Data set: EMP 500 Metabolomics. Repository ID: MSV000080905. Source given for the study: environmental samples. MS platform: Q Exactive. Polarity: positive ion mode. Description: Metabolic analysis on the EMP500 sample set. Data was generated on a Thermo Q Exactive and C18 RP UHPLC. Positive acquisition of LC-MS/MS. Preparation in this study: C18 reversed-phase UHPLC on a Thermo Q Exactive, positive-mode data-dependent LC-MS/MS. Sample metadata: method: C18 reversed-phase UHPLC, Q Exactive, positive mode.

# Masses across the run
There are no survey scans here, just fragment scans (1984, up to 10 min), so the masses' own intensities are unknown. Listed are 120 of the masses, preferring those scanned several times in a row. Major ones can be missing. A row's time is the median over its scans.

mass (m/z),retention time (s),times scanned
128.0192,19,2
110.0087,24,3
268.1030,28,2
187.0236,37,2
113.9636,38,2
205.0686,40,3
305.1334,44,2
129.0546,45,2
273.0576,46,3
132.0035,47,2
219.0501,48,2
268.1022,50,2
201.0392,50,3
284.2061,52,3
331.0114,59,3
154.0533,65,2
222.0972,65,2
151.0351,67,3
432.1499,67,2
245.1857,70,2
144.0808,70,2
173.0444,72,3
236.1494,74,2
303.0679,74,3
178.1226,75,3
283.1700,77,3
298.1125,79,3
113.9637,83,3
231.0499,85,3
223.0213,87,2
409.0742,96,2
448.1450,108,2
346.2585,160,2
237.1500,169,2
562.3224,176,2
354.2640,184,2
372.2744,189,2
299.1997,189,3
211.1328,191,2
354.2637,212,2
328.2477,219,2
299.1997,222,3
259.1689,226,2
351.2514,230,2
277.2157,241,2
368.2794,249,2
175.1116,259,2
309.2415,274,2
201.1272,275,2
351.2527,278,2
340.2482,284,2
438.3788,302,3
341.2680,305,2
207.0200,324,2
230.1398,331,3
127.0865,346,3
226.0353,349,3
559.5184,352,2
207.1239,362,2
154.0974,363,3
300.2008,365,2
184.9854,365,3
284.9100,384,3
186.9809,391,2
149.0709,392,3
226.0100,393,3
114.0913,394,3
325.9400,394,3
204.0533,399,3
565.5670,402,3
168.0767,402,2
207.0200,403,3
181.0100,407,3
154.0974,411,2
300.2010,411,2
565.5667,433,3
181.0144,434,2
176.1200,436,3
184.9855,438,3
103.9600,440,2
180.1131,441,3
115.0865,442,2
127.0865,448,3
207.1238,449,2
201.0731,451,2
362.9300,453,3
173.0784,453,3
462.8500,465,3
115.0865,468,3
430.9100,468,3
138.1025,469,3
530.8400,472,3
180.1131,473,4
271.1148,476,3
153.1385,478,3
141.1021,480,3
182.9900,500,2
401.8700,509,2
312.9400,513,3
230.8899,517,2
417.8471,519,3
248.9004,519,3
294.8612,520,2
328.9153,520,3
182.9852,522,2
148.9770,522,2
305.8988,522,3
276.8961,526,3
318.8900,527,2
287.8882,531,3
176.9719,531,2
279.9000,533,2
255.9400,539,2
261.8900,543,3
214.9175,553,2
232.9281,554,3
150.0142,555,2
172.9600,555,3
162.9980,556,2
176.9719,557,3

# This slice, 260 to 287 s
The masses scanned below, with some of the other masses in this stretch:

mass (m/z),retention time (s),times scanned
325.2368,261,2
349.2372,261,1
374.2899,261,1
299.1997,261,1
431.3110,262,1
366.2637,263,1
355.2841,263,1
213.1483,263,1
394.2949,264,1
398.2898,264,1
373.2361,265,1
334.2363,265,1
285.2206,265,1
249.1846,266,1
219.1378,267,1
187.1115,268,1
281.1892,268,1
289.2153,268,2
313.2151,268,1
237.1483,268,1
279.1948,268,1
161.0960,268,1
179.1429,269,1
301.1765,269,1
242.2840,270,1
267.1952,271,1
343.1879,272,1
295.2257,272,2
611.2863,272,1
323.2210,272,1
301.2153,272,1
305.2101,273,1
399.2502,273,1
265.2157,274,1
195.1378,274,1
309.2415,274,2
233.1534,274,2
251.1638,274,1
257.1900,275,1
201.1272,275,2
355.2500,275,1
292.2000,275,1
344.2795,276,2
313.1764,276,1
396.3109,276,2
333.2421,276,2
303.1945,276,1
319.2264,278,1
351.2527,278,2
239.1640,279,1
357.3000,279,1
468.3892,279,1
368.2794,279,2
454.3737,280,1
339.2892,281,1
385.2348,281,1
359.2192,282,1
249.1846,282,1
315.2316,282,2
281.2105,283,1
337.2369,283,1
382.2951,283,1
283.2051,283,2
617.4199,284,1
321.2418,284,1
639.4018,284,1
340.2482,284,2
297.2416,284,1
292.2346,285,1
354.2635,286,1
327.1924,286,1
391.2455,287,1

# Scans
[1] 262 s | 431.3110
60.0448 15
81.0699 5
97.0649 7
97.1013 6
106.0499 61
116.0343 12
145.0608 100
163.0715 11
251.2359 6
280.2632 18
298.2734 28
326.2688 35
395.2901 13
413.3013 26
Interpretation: C22H43N2O6+; most likely C22H42N2O6 as [M+H]+. No structure assigned. Likely class: Carboxylic acids and derivatives.
Fragment ions: 60.0448 = C2H6NO+; 81.0699 = C6H9+; 97.0649 = C6H9O+; 97.1013 = C7H13+; 106.0499 = C3H8NO3+; 116.0343 = C4H6NO3+; 145.0608 = C5H9N2O3+; 163.0715 = C5H11N2O4+; 251.2359 = C17H31O+; 280.2632 = C18H34NO+; 298.2734 = C18H36NO2+; 326.2688 = C19H36NO3+; 395.2901 = C22H39N2O4+ loss of 2 H2O; 413.3013 = C22H41N2O5+ loss of H2O

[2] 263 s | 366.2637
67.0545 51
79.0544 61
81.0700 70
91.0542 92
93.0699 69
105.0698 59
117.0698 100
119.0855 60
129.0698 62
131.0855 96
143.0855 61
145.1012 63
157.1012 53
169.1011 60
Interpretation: Composition C21H36NO4+; not identified further.
Fragment ions: 67.0545 = C5H7+; 79.0544 = C6H7+; 81.0700 = C6H9+; 91.0542 = C7H7+; 93.0699 = C7H9+; 105.0698 = C8H9+; 117.0698 = C9H9+; 119.0855 = C9H11+; 129.0698 = C10H9+; 131.0855 = C10H11+; 143.0855 = C11H11+; 145.1012 = C11H13+; 157.1012 = C12H13+; 169.1011 = C13H13+

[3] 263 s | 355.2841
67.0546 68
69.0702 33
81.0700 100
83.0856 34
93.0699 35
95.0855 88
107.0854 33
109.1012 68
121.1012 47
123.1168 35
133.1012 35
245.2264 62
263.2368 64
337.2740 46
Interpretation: C21H39O4+; most likely C21H38O4 as [M+H]+. No structure assigned.
Fragment ions: 67.0546 = C5H7+; 69.0702 = C5H9+; 81.0700 = C6H9+; 83.0856 = C6H11+; 93.0699 = C7H9+; 95.0855 = C7H11+; 107.0854 = C8H11+; 109.1012 = C8H13+; 121.1012 = C9H13+; 123.1168 = C9H15+; 133.1012 = C10H13+; 245.2264 = C18H29+; 263.2368 = C18H31O+ loss of C3H8O3; 337.2740 = C21H37O3+ loss of H2O

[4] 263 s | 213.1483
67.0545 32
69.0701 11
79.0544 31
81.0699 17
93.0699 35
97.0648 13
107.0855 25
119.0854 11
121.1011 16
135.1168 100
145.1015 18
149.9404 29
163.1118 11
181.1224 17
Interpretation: C12H21O3+; most likely C12H20O3 as [M+H]+. No structure assigned.
Fragment ions: 67.0545 = C5H7+; 69.0701 = C5H9+; 79.0544 = C6H7+; 81.0699 = C6H9+; 93.0699 = C7H9+; 97.0648 = C6H9O+; 107.0855 = C8H11+; 119.0854 = C9H11+; 121.1011 = C9H13+ loss of C3H8O3; 135.1168 = C10H15+ loss of C2H6O3; 145.1015 = C11H13+; 163.1118 = C11H15O+; 181.1224 = C11H17O2+ loss of CH4O

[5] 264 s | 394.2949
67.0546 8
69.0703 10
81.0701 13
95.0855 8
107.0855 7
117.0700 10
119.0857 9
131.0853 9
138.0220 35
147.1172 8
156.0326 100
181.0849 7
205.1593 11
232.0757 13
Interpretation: Composition C23H40NO4+; not identified further. This scan alone may not settle the call. Some main peaks are unassigned, so the spectrum may be mixed.

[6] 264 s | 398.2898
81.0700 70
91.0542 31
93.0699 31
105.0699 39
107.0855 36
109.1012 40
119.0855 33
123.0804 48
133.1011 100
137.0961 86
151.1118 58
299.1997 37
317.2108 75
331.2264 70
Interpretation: C22H40NO5+; most likely C22H36O5 as [M+NH4]+. No structure assigned.
Fragment ions: 81.0700 = C6H9+; 91.0542 = C7H7+; 93.0699 = C7H9+; 105.0699 = C8H9+; 107.0855 = C8H11+; 109.1012 = C8H13+; 119.0855 = C9H11+; 123.0804 = C8H11O+; 133.1011 = C10H13+; 137.0961 = C9H13O+; 151.1118 = C10H15O+; 299.1997 = C20H27O2+; 317.2108 = C20H29O3+; 331.2264 = C21H31O3+
Chance of each structure for C22H36O5 [M+NH4]+: CC=CC=CCCCCCCCCCC1(OC)C=CC(CC(=O)OC)OO1 0.05; CCCCCC(=CC(=O)C1CCC(=O)C1CCCCCCC(=O)OC)OC 0.05; something else 0.90

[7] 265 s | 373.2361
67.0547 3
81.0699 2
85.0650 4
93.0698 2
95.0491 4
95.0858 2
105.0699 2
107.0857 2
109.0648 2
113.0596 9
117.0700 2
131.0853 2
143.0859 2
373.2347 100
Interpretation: Candidate ion formulas, none certain: C23H33O4+ 0.87. Assuming C23H33O4+: assigned product ions: 143.0859 C11H11+, 131.0853 C10H11+, 117.0700 C9H9+, 113.0596 C6H9O2+, 109.0648 C7H9O+, 107.0857 C8H11+, 105.0699 C8H9+, 95.0858 C7H11+, 95.0491 C6H7O+, 93.0698 C7H9+, 85.0650 C5H9O+, 81.0699 C6H9+, 67.0547 C5H7+.

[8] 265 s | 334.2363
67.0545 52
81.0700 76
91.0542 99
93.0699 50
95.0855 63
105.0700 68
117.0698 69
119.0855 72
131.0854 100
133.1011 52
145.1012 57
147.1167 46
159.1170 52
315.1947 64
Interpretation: Composition C20H32NO3+; not identified further.
Fragment ions: 67.0545 = C5H7+; 81.0700 = C6H9+; 91.0542 = C7H7+; 93.0699 = C7H9+; 95.0855 = C7H11+; 105.0700 = C8H9+; 117.0698 = C9H9+; 119.0855 = C9H11+; 131.0854 = C10H11+; 133.1011 = C10H13+; 145.1012 = C11H13+; 147.1167 = C11H15+; 159.1170 = C12H15+

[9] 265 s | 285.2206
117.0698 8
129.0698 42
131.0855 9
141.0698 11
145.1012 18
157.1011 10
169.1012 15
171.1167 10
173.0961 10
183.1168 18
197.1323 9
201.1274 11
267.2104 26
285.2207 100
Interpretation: Composition C20H29O+; not identified further.
Fragment ions: 117.0698 = C9H9+; 129.0698 = C10H9+; 131.0855 = C10H11+; 141.0698 = C11H9+; 145.1012 = C11H13+; 157.1011 = C12H13+; 169.1012 = C13H13+; 171.1167 = C13H15+; 173.0961 = C12H13O+; 183.1168 = C14H15+; 197.1323 = C15H17+ loss of C5H12O; 201.1274 = C14H17O+ loss of C6H12; 267.2104 = C20H27+ loss of H2O; 285.2207 = C20H29O+ (precursor)

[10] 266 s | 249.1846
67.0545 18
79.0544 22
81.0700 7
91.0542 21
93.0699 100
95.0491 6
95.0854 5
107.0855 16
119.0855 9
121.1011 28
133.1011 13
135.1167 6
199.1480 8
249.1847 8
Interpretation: Composition C16H25O2+; not identified further.
Fragment ions: 67.0545 = C5H7+; 79.0544 = C6H7+; 81.0700 = C6H9+; 91.0542 = C7H7+; 93.0699 = C7H9+; 95.0491 = C6H7O+; 95.0854 = C7H11+; 107.0855 = C8H11+; 119.0855 = C9H11+; 121.1011 = C9H13+; 133.1011 = C10H13+; 135.1167 = C10H15+; 199.1480 = C15H19+; 249.1847 = C16H25O2+ (precursor)

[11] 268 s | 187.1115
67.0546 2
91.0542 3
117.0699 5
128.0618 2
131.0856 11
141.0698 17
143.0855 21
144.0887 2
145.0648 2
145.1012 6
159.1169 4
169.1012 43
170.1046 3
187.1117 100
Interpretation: Composition C13H15O+; not identified further.
Fragment ions: 67.0546 = C5H7+; 91.0542 = C7H7+ loss of C6H8O; 117.0699 = C9H9+ loss of C4H6O; 131.0856 = C10H11+ loss of C3H4O; 141.0698 = C11H9+ loss of C2H6O; 143.0855 = C11H11+ loss of C2H4O; 145.0648 = C10H9O+ loss of C3H6; 145.1012 = C11H13+ loss of C2H2O; 159.1169 = C12H15+ loss of CO; 169.1012 = C13H13+ loss of H2O; 187.1117 = C13H15O+ (precursor)

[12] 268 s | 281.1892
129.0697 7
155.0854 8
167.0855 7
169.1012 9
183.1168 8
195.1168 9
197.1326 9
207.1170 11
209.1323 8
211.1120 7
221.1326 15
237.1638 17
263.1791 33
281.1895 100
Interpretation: Composition C20H25O+; not identified further.
Fragment ions: 129.0697 = C10H9+; 155.0854 = C12H11+; 167.0855 = C13H11+; 169.1012 = C13H13+; 183.1168 = C14H15+ loss of C6H10O; 195.1168 = C15H15+ loss of C5H10O; 197.1326 = C15H17+ loss of C5H8O; 207.1170 = C16H15+ loss of C4H10O; 209.1323 = C16H17+ loss of C4H8O; 211.1120 = C15H15O+ loss of C5H10; 221.1326 = C17H17+ loss of C3H8O; 237.1638 = C18H21+ loss of C2H4O; 263.1791 = C20H23+ loss of H2O; 281.1895 = C20H25O+ (precursor)

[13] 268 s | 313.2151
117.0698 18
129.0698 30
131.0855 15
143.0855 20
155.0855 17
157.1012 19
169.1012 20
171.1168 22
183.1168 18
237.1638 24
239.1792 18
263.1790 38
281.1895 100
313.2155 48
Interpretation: Composition C21H29O2+; not identified further.
Fragment ions: 117.0698 = C9H9+; 129.0698 = C10H9+; 131.0855 = C10H11+; 143.0855 = C11H11+; 155.0855 = C12H11+; 157.1012 = C12H13+; 169.1012 = C13H13+; 171.1168 = C13H15+; 183.1168 = C14H15+; 237.1638 = C18H21+ loss of C3H8O2; 239.1792 = C18H23+ loss of C3H6O2; 263.1790 = C20H23+; 281.1895 = C20H25O+ loss of CH4O; 313.2155 = C21H29O2+ (precursor)

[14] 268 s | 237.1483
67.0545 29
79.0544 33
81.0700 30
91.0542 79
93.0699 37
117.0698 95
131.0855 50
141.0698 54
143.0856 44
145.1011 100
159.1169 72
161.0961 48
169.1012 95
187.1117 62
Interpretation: Composition C14H21O3+; not identified further.
Fragment ions: 67.0545 = C5H7+; 79.0544 = C6H7+; 81.0700 = C6H9+; 91.0542 = C7H7+; 93.0699 = C7H9+; 117.0698 = C9H9+; 131.0855 = C10H11+; 141.0698 = C11H9+; 143.0856 = C11H11+; 145.1011 = C11H13+ loss of C3H8O3; 159.1169 = C12H15+ loss of C2H6O3; 161.0961 = C11H13O+ loss of C3H8O2; 169.1012 = C13H13+; 187.1117 = C13H15O+

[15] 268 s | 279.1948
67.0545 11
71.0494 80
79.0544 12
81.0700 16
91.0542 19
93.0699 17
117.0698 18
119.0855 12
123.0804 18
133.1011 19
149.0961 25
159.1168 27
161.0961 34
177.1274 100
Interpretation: Composition C17H27O3+; not identified further.
Fragment ions: 67.0545 = C5H7+; 71.0494 = C4H7O+; 79.0544 = C6H7+; 81.0700 = C6H9+; 91.0542 = C7H7+; 93.0699 = C7H9+; 117.0698 = C9H9+; 119.0855 = C9H11+; 123.0804 = C8H11O+; 133.1011 = C10H13+; 149.0961 = C10H13O+; 159.1168 = C12H15+; 161.0961 = C11H13O+; 177.1274 = C12H17O+

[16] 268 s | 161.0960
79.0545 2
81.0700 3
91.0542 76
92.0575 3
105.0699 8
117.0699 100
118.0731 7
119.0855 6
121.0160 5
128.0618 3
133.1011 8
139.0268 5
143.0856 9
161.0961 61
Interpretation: Composition C11H13O+; not identified further. May be an in-source fragment.
Fragment ions: 91.0542 = C7H7+ loss of C4H6O; 105.0699 = C8H9+ loss of C3H4O; 117.0699 = C9H9+ loss of C2H4O; 119.0855 = C9H11+ loss of C2H2O; 133.1011 = C10H13+ loss of CO; 143.0856 = C11H11+ loss of H2O; 161.0961 = C11H13O+ (precursor)

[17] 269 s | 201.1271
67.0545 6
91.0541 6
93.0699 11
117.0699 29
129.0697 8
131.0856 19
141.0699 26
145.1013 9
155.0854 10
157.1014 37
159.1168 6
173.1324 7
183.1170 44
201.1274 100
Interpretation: Composition C14H17O+; not identified further.
Fragment ions: 67.0545 = C5H7+; 91.0541 = C7H7+; 93.0699 = C7H9+; 117.0699 = C9H9+ loss of C5H8O; 129.0697 = C10H9+ loss of C4H8O; 131.0856 = C10H11+ loss of C4H6O; 141.0699 = C11H9+ loss of C3H8O; 145.1013 = C11H13+ loss of C3H4O; 155.0854 = C12H11+ loss of C2H6O; 157.1014 = C12H13+ loss of C2H4O; 159.1168 = C12H15+ loss of C2H2O; 173.1324 = C13H17+ loss of CO; 183.1170 = C14H15+ loss of H2O; 201.1274 = C14H17O+ (precursor)

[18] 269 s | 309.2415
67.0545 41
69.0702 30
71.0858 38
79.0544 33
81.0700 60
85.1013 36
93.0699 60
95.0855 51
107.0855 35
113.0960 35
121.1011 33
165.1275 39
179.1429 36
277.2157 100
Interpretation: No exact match. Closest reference: FA 18:3;O ([M+H]+ 295.2268), shifted by +14.0157 (+CH2). So [M+H]+ of C19H32O3. Reads as one more CH2 (methylated form or homolog). Treat the relationship as a lead only.
Fragment ions: 67.0545 = C5H7+; 69.0702 = C5H9+; 71.0858 = C5H11+; 79.0544 = C6H7+; 81.0700 = C6H9+; 85.1013 = C6H13+; 93.0699 = C7H9+; 95.0855 = C7H11+; 107.0855 = C8H11+; 113.0960 = C7H13O+; 121.1011 = C9H13+; 165.1275 = C11H17O+; 179.1429 = C12H19O+; 277.2157 = C18H29O2+ loss of CH4O

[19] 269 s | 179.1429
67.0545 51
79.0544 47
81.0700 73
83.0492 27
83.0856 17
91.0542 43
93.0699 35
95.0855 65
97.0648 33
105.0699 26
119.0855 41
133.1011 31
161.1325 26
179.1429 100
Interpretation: Composition C12H19O+; not identified further.
Fragment ions: 67.0545 = C5H7+; 79.0544 = C6H7+; 81.0700 = C6H9+ loss of C6H10O; 83.0492 = C5H7O+ loss of C7H12; 83.0856 = C6H11+ loss of C6H8O; 91.0542 = C7H7+ loss of C5H12O; 93.0699 = C7H9+ loss of C5H10O; 95.0855 = C7H11+ loss of C5H8O; 97.0648 = C6H9O+ loss of C6H10; 105.0699 = C8H9+ loss of C4H10O; 119.0855 = C9H11+ loss of C3H8O; 133.1011 = C10H13+ loss of C2H6O; 161.1325 = C12H17+ loss of H2O; 179.1429 = C12H19O+ (precursor)

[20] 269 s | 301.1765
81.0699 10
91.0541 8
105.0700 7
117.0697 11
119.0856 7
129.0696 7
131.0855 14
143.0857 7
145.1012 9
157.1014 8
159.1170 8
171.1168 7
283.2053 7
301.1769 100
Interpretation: Ion formula probably C17H26NaO3+.
Fragment ions: 81.0699 = C6H9+; 91.0541 = C7H7+; 105.0700 = C8H9+; 117.0697 = C9H9+; 119.0856 = C9H11+; 129.0696 = C10H9+; 131.0855 = C10H11+; 143.0857 = C11H11+; 145.1012 = C11H13+; 157.1014 = C12H13+; 159.1170 = C12H15+; 171.1168 = C13H15+; 301.1769 = C17H26NaO3+ (precursor)

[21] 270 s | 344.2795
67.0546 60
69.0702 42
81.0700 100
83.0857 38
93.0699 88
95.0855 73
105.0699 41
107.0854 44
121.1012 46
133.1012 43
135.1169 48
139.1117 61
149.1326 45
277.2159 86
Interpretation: Composition C19H38NO4+; not identified further.
Fragment ions: 67.0546 = C5H7+; 69.0702 = C5H9+; 81.0700 = C6H9+; 83.0857 = C6H11+; 93.0699 = C7H9+; 95.0855 = C7H11+; 105.0699 = C8H9+; 107.0854 = C8H11+; 121.1012 = C9H13+; 133.1012 = C10H13+; 135.1169 = C10H15+; 139.1117 = C9H15O+; 149.1326 = C11H17+; 277.2159 = C18H29O2+

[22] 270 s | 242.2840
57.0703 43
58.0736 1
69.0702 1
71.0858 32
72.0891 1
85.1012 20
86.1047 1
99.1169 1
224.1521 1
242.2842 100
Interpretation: Composition C16H36N+; not identified further. Likely class: Organonitrogen compounds.
Fragment ions: 57.0703 = C4H9+; 71.0858 = C5H11+; 85.1012 = C6H13+; 242.2842 = C16H36N+ (precursor)

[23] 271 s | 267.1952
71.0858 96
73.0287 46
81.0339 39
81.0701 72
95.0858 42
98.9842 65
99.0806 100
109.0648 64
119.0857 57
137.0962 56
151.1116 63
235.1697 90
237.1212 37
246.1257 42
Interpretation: A weak lead: FA 15:3;O methyl ester, C16H26O3, [M+H]+. This scan alone may not settle the call.
Fragment ions: 71.0858 = C5H11+; 73.0287 = C3H5O2+; 81.0339 = C5H5O+; 81.0701 = C6H9+; 95.0858 = C7H11+; 99.0806 = C6H11O+; 109.0648 = C7H9O+; 119.0857 = C9H11+; 137.0962 = C9H13O+; 151.1116 = C10H15O+; 235.1697 = C15H23O2+ loss of CH4O

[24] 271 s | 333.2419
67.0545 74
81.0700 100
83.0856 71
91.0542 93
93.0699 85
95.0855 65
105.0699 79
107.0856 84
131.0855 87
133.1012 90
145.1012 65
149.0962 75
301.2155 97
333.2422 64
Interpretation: Composition C21H33O3+; not identified further.
Fragment ions: 67.0545 = C5H7+; 81.0700 = C6H9+; 83.0856 = C6H11+; 91.0542 = C7H7+; 93.0699 = C7H9+; 95.0855 = C7H11+; 105.0699 = C8H9+; 107.0856 = C8H11+; 131.0855 = C10H11+; 133.1012 = C10H13+; 145.1012 = C11H13+; 149.0962 = C10H13O+; 301.2155 = C20H29O2+ loss of CH4O; 333.2422 = C21H33O3+ (precursor)

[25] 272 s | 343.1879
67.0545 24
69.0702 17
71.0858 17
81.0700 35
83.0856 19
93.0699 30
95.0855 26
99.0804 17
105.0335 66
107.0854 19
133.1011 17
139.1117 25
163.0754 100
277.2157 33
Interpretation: Ion formula probably C19H28NaO4+. This ion alone may not settle the call.
Fragment ions: 67.0545 = C5H7+; 69.0702 = C5H9+; 71.0858 = C5H11+; 81.0700 = C6H9+; 83.0856 = C6H11+; 93.0699 = C7H9+; 95.0855 = C7H11+; 99.0804 = C6H11O+; 105.0335 = C7H5O+; 107.0854 = C8H11+; 133.1011 = C10H13+; 139.1117 = C9H15O+; 163.0754 = C10H11O2+

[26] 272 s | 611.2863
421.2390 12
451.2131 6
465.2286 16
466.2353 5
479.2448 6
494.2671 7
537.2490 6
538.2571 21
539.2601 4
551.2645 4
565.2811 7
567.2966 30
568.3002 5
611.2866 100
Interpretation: C35H39N4O6+; most likely C35H38N4O6 as [M+H]+. No structure assigned. Likely class: Tetrapyrroles and derivatives.
Fragment ions: 465.2286 = C29H29N4O2+; 479.2448 = C30H31N4O2+; 537.2490 = C32H33N4O4+ loss of C3H6O2; 538.2571 = C34H36NO5+ loss of CH3N3O; 551.2645 = C33H35N4O4+ loss of C2H4O2; 565.2811 = C34H37N4O4+ loss of CH2O2; 567.2966 = C34H39N4O4+ loss of CO2; 611.2866 = C35H39N4O6+ (precursor)
Chance of each structure for C35H38N4O6 [M+H]+: CCC1=C(C)C2=NC1=CC1=NC(=C(CC(=O)OC)C3=NC(=CC4=NC(=C2)C(CC)=C4C)C(C)C3CCC(=O)O)C(C(=O)O)=C1C (in silico) 0.06; CCC1c2cc3[nH]c4c(c3C)C(=O)C(C(=O)O)c4c3nc(cc4[nH]c(cc(n2)C1C)c(C(C)=O)c4C)C(C)C3CCC(=O)OC 0.06; something else 0.88

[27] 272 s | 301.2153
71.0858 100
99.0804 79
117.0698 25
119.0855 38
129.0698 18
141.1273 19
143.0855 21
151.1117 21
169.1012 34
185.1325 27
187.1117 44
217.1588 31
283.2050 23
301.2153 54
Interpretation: Composition C20H29O2+; not identified further.
Fragment ions: 71.0858 = C5H11+; 99.0804 = C6H11O+; 117.0698 = C9H9+; 119.0855 = C9H11+; 129.0698 = C10H9+; 141.1273 = C9H17O+; 143.0855 = C11H11+; 151.1117 = C10H15O+; 169.1012 = C13H13+; 185.1325 = C14H17+; 187.1117 = C13H15O+; 217.1588 = C15H21O+ loss of C5H8O; 283.2050 = C20H27O+ loss of H2O; 301.2153 = C20H29O2+ (precursor)

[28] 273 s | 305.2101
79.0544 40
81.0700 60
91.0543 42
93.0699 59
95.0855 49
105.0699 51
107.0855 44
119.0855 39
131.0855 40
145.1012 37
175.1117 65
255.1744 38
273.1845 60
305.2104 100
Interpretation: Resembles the [M+H-H2O]+ spectrum of FA 18:4;O (m/z 275.2006); the precursor differs by +CH2O. That gives C19H29O3+. The scaffold is a hypothesis.
Fragment ions: 79.0544 = C6H7+; 81.0700 = C6H9+; 91.0543 = C7H7+; 93.0699 = C7H9+; 95.0855 = C7H11+; 105.0699 = C8H9+; 107.0855 = C8H11+; 119.0855 = C9H11+; 131.0855 = C10H11+; 145.1012 = C11H13+; 175.1117 = C12H15O+; 305.2104 = C19H29O3+ (precursor)

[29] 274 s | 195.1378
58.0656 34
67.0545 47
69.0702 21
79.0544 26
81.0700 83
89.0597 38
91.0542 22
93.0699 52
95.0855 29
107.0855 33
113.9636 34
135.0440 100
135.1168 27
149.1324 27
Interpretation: Composition C12H19O2+; not identified further.
Fragment ions: 67.0545 = C5H7+; 69.0702 = C5H9+; 79.0544 = C6H7+; 81.0700 = C6H9+; 91.0542 = C7H7+; 93.0699 = C7H9+; 95.0855 = C7H11+; 107.0855 = C8H11+ loss of C4H8O2; 135.1168 = C10H15+ loss of C2H4O2; 149.1324 = C11H17+ loss of CH2O2

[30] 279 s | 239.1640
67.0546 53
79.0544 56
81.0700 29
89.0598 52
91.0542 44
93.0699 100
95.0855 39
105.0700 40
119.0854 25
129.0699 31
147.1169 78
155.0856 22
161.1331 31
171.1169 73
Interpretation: C14H23O3+; most likely C14H22O3 as [M+H]+. No structure assigned.
Fragment ions: 67.0546 = C5H7+; 79.0544 = C6H7+; 81.0700 = C6H9+; 91.0542 = C7H7+; 93.0699 = C7H9+; 95.0855 = C7H11+; 105.0700 = C8H9+; 119.0854 = C9H11+; 129.0699 = C10H9+; 147.1169 = C11H15+ loss of C3H8O3; 155.0856 = C12H11+; 161.1331 = C12H17+ loss of C2H6O3; 171.1169 = C13H15+

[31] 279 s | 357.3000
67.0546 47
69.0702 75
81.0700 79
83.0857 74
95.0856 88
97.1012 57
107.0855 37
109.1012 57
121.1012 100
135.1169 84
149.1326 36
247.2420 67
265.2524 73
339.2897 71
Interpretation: Composition C21H41O4+; not identified further. Likely class: Glycerolipids.
Fragment ions: 67.0546 = C5H7+; 69.0702 = C5H9+; 81.0700 = C6H9+; 83.0857 = C6H11+; 95.0856 = C7H11+; 97.1012 = C7H13+; 107.0855 = C8H11+; 109.1012 = C8H13+; 121.1012 = C9H13+; 135.1169 = C10H15+; 149.1326 = C11H17+; 247.2420 = C18H31+; 265.2524 = C18H33O+ loss of C3H8O3; 339.2897 = C21H39O3+ loss of H2O

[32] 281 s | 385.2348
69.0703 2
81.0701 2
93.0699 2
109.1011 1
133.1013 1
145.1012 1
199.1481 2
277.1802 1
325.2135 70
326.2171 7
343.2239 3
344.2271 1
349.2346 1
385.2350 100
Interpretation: Ion formula probably C22H34NaO4+.
Fragment ions: 325.2135 = C20H30NaO2+ loss of C2H4O2; 343.2239 = C20H32NaO3+ loss of C2H2O; 385.2350 = C22H34NaO4+ (precursor)

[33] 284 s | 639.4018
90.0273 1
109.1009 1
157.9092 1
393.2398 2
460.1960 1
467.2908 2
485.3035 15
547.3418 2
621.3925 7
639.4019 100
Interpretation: C40H56NaO5+; most likely C40H56O5 as [M+Na]+. No structure assigned. Likely class: Prenol lipids.
Fragment ions: 109.1009 = C8H13+; 393.2398 = C24H34NaO3+; 467.2908 = C31H40NaO2+; 621.3925 = C40H54NaO4+ loss of H2O; 639.4019 = C40H56NaO5+ (precursor)
Chance of each structure for C40H56O5 [M+Na]+: Fucoxanthinol, CC(C=C=C1C(C)(C)CC(O)CC1(C)O)=CC=CC(C)=CC=CC=C(C)C=CC=C(C)C(=O)CC12OC1(C)CC(O)CC2(C)C 0.27; Allenicmytiloxanthin, CC(C=C=C1C(C)(C)CC(O)CC1(C)O)=CC=CC(C)=CC=CC=C(C)C=CC=C(C)C(O)=CC(=O)C1(C)CC(O)CC1(C)C 0.03; something else 0.70

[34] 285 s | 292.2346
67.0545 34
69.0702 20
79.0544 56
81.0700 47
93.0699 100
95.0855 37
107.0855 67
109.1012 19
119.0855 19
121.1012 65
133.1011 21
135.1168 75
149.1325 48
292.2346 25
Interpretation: Composition C19H31O2+; not identified further. Likely class: Fatty Acyls. The selected precursor is its M+1 isotope peak.

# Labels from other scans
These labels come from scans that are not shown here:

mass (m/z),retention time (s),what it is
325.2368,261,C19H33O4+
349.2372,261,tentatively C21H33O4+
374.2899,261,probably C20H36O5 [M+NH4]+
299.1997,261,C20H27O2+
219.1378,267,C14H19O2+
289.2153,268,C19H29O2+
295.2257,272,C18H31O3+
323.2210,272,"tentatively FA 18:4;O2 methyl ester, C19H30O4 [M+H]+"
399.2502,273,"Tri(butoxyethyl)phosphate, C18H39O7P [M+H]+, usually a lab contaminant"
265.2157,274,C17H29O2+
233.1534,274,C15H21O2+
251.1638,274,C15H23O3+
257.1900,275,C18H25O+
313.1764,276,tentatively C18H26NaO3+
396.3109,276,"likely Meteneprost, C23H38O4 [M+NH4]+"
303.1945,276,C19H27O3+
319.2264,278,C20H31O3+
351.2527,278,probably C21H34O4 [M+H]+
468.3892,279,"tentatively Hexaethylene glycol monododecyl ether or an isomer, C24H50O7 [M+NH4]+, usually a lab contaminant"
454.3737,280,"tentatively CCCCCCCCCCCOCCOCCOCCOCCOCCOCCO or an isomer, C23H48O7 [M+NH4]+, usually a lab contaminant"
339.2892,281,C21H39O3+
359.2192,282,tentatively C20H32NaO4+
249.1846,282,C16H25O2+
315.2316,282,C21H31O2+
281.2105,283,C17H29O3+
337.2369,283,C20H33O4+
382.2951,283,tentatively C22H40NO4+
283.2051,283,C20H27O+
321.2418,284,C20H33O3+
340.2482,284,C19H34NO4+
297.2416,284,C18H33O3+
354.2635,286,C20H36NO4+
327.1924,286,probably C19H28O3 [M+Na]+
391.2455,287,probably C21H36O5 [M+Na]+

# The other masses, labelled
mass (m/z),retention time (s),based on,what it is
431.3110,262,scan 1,probably C22H42N2O6 [M+H]+
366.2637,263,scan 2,C21H36NO4+
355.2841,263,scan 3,probably C21H38O4 [M+H]+
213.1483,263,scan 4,probably C12H20O3 [M+H]+
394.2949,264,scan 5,probably C23H40NO4+ (the spectrum may be mixed)
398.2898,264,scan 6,probably C22H36O5 [M+NH4]+
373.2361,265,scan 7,unknown
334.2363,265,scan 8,C20H32NO3+
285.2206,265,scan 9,C20H29O+
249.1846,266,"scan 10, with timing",probably [M+H-H2O]+ of the molecule that gives 267.1952 (tentatively FA 15:3;O methyl ester)
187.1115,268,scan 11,C13H15O+
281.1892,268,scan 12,C20H25O+
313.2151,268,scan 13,C21H29O2+
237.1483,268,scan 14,C14H21O3+
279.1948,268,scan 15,C17H27O3+
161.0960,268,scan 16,C11H13O+
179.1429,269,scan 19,C12H19O+
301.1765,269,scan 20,tentatively C17H26NaO3+
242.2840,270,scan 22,C16H36N+
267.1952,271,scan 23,"tentatively FA 15:3;O methyl ester, C16H26O3 [M+H]+"
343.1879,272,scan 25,tentatively C19H28NaO4+
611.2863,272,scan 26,probably C35H38N4O6 [M+H]+
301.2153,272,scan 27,C20H29O2+
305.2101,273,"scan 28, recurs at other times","C19H29O3+ (perhaps background, or a peak's tail)"
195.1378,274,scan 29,C12H19O2+
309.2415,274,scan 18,probably C19H32O3 [M+H]+
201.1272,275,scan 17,C14H17O+
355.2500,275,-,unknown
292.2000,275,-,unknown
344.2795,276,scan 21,C19H38NO4+
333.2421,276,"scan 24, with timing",probably [M+H-H2O]+ of the molecule that gives 351.2527 (C21H34O4)
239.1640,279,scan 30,probably C14H22O3 [M+H]+
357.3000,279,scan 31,C21H41O4+
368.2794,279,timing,probably [M+NH4]+ of the molecule that gives 351.2527 (C21H34O4)
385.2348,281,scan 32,tentatively C22H34NaO4+
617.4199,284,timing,probably [M+H]+ of the molecule that gives 639.4018 (C40H56O5)
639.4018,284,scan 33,probably C40H56O5 [M+Na]+
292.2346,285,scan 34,perhaps an isotope peak of C19H31O2+

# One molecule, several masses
- At 271 s, 2 masses probably come from one molecule, tentatively FA 15:3;O methyl ester (C16H26O3): 267.1952 [M+H]+ and 249.1846 [M+H-H2O]+.
- At 278 s, 3 masses probably come from one molecule, C21H34O4: 351.2527 [M+H]+, 368.2794 [M+NH4]+ and 333.2421 [M+H-H2O]+.
- At 284 s, 2 masses probably come from one molecule, C40H56O5: 639.4018 [M+Na]+ and 617.4199 [M+H]+.